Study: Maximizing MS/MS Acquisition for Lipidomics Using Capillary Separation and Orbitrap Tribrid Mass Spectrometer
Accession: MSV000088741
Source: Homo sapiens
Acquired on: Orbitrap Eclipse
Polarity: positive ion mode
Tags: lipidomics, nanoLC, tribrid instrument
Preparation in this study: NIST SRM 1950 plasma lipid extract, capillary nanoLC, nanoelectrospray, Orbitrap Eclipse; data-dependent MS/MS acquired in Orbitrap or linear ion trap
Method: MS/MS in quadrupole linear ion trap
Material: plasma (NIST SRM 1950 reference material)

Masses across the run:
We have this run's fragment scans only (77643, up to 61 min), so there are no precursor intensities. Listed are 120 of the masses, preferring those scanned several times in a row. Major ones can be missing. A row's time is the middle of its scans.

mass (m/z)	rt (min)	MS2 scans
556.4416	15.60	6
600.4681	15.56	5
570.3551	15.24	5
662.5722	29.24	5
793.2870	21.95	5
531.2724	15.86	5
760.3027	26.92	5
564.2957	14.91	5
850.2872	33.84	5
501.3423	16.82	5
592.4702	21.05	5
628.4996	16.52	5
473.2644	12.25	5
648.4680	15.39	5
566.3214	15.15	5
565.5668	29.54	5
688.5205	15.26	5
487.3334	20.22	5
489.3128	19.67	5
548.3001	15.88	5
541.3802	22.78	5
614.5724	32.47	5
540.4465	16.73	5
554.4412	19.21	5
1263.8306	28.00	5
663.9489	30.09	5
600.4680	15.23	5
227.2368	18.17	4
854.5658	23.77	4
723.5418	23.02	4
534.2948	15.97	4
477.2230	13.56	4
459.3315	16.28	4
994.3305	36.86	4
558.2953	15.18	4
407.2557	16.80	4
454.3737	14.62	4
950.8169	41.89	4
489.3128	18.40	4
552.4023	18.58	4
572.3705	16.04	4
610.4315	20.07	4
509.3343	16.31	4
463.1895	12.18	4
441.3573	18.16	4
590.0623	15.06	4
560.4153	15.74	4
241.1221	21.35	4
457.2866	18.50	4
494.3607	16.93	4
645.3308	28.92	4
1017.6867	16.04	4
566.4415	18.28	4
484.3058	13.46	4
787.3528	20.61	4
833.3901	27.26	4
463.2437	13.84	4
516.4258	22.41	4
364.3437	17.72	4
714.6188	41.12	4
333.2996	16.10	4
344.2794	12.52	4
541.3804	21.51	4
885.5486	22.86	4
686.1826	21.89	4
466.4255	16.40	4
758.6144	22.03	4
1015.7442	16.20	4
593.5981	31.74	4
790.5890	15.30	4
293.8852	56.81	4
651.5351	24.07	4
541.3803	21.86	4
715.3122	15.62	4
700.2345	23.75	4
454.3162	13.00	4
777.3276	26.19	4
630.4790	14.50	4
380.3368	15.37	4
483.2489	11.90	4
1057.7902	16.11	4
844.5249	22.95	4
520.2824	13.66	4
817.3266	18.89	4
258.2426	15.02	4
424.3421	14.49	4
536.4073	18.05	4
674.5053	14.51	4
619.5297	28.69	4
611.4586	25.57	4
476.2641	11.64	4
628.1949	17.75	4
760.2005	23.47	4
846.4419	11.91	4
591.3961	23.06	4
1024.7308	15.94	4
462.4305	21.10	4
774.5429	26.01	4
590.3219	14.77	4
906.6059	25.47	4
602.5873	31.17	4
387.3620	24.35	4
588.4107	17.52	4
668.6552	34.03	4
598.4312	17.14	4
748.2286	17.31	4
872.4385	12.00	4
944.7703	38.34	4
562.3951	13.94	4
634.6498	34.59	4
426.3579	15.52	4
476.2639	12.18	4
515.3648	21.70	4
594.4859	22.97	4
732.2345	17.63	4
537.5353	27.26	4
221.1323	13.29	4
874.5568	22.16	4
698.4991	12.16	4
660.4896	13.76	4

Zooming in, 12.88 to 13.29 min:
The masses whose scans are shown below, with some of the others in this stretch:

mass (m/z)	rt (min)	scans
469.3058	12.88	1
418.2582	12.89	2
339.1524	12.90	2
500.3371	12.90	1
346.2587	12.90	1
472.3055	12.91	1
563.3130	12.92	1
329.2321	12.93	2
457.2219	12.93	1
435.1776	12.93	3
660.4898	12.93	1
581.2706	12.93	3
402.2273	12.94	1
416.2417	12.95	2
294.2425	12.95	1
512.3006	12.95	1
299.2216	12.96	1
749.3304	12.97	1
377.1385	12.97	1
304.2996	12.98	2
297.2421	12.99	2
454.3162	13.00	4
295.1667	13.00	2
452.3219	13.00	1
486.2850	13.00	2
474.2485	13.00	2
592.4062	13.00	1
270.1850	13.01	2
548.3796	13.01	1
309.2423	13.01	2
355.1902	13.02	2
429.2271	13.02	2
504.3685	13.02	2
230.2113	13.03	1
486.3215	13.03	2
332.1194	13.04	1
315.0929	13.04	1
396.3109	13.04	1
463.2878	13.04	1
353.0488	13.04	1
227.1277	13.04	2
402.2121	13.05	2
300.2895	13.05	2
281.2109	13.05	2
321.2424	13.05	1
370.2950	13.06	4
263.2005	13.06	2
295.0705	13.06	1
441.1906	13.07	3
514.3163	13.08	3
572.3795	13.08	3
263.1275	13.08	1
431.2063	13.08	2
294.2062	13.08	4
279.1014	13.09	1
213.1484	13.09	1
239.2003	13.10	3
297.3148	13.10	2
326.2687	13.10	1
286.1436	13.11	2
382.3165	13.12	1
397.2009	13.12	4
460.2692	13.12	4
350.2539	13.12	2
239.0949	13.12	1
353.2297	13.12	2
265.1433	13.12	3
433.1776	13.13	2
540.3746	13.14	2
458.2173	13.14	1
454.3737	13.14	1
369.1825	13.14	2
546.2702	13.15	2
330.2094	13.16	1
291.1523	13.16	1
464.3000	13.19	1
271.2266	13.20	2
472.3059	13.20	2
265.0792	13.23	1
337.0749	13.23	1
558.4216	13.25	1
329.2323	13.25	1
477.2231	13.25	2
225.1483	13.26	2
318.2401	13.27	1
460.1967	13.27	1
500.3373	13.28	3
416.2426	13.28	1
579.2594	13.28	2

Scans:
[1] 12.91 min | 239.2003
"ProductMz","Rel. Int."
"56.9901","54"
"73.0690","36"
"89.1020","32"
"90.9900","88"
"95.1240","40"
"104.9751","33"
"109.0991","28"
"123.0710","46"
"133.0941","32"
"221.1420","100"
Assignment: Ion formula probably C15H27O2+. Much of the strong signal is not assigned to this ion.

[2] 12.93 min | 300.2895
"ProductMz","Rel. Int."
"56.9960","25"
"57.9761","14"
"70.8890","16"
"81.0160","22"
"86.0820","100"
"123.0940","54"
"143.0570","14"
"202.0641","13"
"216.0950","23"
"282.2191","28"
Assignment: Ion formula probably C18H38NO2+. Much of the strong signal is not assigned to this ion.

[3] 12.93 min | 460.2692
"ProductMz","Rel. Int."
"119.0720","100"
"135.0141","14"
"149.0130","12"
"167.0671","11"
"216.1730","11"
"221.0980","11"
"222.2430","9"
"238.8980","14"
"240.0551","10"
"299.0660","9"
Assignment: Ion formula probably C26H38NO6+. Confidence 0.69.
Fragment ions:
  119.0720: C8H9N+•

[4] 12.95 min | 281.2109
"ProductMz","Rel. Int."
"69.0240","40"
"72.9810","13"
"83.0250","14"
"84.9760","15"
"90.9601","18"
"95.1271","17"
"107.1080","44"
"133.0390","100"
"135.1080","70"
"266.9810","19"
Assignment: No annotation.

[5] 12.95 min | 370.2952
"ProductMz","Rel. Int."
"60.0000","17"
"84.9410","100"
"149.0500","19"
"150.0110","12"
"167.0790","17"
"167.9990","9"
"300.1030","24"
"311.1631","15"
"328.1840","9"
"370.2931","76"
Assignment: Ion formula probably C21H40NO4+. This scan alone may not settle the call. Much of the strong signal is not assigned to this ion.

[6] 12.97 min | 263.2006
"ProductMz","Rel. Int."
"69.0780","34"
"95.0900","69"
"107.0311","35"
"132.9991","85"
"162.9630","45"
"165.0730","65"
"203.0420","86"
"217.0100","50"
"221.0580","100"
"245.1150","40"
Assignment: Ion formula probably C17H27O2+. Much of the strong signal is not assigned to this ion.

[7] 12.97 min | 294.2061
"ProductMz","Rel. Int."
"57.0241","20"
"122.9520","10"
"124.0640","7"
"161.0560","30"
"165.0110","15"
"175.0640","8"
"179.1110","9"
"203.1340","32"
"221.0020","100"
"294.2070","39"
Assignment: The ion is C17H28NO3+. This scan alone may not settle the call. Much of the strong signal is not assigned to this ion.

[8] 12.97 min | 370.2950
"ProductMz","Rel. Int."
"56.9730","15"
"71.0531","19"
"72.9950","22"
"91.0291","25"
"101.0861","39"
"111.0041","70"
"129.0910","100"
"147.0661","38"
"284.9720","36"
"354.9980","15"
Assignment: Ion formula probably C21H40NO4+. Much of the strong signal is not assigned to this ion.

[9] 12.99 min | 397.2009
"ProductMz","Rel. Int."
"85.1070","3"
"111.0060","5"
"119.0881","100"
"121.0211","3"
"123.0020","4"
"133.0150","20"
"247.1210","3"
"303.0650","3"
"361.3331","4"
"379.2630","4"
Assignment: The ion is C24H29O5+. This scan alone may not settle the call. Much of the strong signal is not assigned to this ion.

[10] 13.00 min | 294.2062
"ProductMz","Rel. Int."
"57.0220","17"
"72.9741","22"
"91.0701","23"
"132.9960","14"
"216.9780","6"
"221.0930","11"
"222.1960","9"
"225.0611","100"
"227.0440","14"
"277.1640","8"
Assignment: Ion formula probably C17H28NO3+. Much of the strong signal is not assigned to this ion.

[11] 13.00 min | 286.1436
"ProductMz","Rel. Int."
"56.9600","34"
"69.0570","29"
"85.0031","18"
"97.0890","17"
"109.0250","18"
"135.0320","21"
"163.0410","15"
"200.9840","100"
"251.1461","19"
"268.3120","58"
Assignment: Ion formula probably C17H20NO3+. Much of the strong signal is not assigned to this ion.

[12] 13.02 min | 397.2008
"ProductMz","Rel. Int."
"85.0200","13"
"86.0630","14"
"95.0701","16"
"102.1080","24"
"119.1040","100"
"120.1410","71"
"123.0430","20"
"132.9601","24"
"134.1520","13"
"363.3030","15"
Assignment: The ion is C24H29O5+. This scan alone may not settle the call. Much of the strong signal is not assigned to this ion.

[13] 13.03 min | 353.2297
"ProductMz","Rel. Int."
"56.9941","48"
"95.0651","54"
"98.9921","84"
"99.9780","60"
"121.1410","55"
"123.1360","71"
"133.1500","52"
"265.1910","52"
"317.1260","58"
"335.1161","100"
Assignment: No confident match or formula.

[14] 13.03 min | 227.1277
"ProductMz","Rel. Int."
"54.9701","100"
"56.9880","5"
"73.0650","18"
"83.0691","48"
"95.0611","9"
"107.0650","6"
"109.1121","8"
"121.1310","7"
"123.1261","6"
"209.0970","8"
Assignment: The ion is C12H19O4+. This scan alone may not settle the call.

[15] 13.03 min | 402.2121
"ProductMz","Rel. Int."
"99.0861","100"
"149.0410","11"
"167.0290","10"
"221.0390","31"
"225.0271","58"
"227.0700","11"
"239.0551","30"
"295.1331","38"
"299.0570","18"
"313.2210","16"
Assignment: Ion formula probably C19H32NO8+. This scan alone may not settle the call. Much of the strong signal is not assigned to this ion.

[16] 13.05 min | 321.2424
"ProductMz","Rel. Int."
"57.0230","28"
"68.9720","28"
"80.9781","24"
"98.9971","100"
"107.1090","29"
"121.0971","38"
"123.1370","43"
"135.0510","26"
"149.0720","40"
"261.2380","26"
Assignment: Ion formula probably C20H33O3+.

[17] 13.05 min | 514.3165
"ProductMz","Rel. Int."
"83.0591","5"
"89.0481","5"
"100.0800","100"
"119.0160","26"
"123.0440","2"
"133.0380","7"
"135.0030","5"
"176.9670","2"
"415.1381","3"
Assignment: Ion formula probably C30H44NO6+. This scan alone may not settle the call. Much of the strong signal is not assigned to this ion.

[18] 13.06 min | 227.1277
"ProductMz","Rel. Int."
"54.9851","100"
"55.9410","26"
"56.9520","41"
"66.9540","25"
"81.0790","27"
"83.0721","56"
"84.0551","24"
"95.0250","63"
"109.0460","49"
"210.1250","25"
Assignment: The ion is C12H19O4+. This scan alone may not settle the call. Much of the strong signal is not assigned to this ion.

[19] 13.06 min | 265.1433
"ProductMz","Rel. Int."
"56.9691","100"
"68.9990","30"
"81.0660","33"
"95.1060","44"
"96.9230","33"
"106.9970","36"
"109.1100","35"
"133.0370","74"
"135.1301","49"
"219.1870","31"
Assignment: No confident match or formula.

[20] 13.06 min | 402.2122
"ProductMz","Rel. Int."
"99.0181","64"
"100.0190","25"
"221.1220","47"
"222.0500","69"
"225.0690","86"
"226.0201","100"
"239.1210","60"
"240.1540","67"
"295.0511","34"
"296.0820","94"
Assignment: Ion formula probably C19H32NO8+. This scan alone may not settle the call. Much of the strong signal is not assigned to this ion.

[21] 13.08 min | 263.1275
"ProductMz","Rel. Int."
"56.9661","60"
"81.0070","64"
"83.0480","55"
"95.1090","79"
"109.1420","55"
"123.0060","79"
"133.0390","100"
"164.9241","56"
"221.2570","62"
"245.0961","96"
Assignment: Ion formula probably C15H19O4+. This ion alone may not settle the call. Much of the strong signal is not assigned to this ion.

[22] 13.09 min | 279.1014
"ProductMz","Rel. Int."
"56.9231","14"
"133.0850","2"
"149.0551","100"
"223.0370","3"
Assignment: Ranked ion formulas (unconfirmed): C10H19N2O5S+ 0.16.

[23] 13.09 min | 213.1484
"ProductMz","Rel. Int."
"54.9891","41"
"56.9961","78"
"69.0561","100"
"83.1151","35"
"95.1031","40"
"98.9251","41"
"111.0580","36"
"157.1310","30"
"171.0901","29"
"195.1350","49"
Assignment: Ion formula probably C12H21O3+.

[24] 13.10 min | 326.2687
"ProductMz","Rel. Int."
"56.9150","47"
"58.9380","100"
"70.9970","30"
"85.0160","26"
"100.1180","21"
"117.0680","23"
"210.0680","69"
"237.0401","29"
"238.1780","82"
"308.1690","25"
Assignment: Ion formula probably C19H36NO3+. Much of the strong signal is not assigned to this ion.

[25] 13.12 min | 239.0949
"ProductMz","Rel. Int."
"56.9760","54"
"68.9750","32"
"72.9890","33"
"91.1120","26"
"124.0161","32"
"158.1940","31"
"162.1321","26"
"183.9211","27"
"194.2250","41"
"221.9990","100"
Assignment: Unassigned.

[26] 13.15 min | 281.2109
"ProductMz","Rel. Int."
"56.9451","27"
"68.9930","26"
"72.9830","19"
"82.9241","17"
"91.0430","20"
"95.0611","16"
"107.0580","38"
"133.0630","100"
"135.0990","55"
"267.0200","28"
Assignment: Ion formula probably C17H29O3+. Much of the strong signal is not assigned to this ion.

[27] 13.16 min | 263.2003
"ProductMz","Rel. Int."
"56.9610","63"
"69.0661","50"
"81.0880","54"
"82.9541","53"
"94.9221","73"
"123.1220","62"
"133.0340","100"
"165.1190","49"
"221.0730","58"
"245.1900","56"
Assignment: Ion formula probably C17H27O2+. Much of the strong signal is not assigned to this ion.

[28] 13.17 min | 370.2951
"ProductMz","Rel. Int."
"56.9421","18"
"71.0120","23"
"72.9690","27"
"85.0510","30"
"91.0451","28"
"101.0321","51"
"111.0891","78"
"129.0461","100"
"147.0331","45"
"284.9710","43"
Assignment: Ion formula probably C21H40NO4+. Much of the strong signal is not assigned to this ion.

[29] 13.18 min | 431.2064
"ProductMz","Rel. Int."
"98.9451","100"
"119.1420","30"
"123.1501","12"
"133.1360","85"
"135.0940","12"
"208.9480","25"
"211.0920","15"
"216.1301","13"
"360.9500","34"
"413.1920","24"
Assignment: Unassigned.

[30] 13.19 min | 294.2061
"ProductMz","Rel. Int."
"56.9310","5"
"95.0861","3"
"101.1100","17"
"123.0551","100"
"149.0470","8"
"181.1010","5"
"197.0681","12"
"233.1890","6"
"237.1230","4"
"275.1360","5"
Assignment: Ion formula probably C17H28NO3+. This scan alone may not settle the call. Much of the strong signal is not assigned to this ion.

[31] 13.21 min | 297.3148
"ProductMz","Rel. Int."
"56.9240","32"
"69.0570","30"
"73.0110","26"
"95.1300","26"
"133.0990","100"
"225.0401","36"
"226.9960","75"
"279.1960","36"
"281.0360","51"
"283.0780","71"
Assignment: Unassigned.

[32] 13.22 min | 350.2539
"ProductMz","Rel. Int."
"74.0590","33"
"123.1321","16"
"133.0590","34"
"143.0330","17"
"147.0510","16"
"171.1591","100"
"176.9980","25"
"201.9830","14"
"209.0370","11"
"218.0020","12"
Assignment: Unassigned.

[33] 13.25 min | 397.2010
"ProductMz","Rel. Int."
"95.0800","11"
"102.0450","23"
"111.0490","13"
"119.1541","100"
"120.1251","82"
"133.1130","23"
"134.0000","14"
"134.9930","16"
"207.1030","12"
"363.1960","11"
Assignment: Ion formula probably C24H29O5+. This scan alone may not settle the call. Much of the strong signal is not assigned to this ion.

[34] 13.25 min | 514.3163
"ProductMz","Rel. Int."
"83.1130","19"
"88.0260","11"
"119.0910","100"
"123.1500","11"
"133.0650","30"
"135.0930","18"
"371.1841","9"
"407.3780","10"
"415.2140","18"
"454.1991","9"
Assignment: Ion formula probably C30H44NO6+. This scan alone may not settle the call.

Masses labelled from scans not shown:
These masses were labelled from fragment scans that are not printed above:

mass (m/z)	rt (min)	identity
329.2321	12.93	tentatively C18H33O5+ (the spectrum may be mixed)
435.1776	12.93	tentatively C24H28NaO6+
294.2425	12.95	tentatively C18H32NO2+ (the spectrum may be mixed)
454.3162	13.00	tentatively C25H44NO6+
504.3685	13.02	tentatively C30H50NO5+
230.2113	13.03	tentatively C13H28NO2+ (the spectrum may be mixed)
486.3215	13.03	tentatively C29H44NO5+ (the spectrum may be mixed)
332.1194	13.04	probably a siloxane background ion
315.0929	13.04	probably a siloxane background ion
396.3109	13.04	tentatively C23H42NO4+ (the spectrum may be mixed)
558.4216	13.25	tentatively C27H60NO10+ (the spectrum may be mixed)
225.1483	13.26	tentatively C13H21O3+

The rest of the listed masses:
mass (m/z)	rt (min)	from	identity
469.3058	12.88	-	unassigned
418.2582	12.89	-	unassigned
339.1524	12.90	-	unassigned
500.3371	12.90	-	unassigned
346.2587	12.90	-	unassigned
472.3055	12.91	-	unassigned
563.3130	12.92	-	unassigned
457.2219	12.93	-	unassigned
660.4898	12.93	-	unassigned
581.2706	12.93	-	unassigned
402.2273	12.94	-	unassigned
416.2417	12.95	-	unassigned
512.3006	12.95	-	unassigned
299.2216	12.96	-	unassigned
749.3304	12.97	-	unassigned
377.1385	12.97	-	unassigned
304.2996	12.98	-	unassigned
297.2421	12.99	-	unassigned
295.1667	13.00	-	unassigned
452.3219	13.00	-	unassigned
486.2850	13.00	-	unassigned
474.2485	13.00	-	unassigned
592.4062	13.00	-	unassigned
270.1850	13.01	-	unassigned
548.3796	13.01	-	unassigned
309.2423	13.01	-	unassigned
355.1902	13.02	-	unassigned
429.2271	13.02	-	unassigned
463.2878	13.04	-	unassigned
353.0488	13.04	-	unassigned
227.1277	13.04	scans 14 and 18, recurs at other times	probably C12H19O4+ (perhaps background, or a peak's tail)
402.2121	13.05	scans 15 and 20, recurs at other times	tentatively C19H32NO8+ (the spectrum may be mixed) (perhaps background, or a peak's tail)
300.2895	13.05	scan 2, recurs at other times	tentatively C18H38NO2+ (the spectrum may be mixed) (perhaps background, or a peak's tail)
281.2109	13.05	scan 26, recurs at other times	tentatively C17H29O3+ (the spectrum may be mixed) (perhaps background, or a peak's tail)
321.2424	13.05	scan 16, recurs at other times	tentatively C20H33O3+ (perhaps background, or a peak's tail)
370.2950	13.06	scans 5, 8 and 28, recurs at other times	tentatively C21H40NO4+ (the spectrum may be mixed) (perhaps background, or a peak's tail)
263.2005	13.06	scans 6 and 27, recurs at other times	tentatively C17H27O2+ (the spectrum may be mixed) (perhaps background, or a peak's tail)
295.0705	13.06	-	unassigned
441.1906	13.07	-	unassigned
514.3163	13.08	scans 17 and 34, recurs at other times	tentatively C30H44NO6+ (the spectrum may be mixed) (perhaps background, or a peak's tail)
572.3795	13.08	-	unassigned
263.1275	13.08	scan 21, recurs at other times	tentatively C15H19O4+ (the spectrum may be mixed) (perhaps background, or a peak's tail)
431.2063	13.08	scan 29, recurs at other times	unassigned (perhaps background, or a peak's tail)
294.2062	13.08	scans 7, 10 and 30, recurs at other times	probably C17H28NO3+ (the spectrum may be mixed) (perhaps background, or a peak's tail)
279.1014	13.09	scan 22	unassigned
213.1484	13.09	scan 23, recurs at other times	tentatively C12H21O3+ (perhaps background, or a peak's tail)
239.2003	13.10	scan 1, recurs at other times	tentatively C15H27O2+ (the spectrum may be mixed) (perhaps background, or a peak's tail)
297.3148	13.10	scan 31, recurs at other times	unassigned (perhaps background, or a peak's tail)
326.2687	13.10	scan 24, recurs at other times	tentatively C19H36NO3+ (the spectrum may be mixed) (perhaps background, or a peak's tail)
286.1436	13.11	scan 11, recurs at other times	tentatively C17H20NO3+ (the spectrum may be mixed) (perhaps background, or a peak's tail)
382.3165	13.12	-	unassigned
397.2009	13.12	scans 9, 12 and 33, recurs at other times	probably C24H29O5+ (the spectrum may be mixed) (perhaps background, or a peak's tail)
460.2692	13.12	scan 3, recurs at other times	tentatively C26H38NO6+ (perhaps background, or a peak's tail)
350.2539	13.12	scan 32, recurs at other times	unassigned (perhaps background, or a peak's tail)
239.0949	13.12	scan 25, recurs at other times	unassigned (perhaps background, or a peak's tail)
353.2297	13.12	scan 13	unassigned
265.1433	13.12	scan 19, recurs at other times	unassigned (perhaps background, or a peak's tail)
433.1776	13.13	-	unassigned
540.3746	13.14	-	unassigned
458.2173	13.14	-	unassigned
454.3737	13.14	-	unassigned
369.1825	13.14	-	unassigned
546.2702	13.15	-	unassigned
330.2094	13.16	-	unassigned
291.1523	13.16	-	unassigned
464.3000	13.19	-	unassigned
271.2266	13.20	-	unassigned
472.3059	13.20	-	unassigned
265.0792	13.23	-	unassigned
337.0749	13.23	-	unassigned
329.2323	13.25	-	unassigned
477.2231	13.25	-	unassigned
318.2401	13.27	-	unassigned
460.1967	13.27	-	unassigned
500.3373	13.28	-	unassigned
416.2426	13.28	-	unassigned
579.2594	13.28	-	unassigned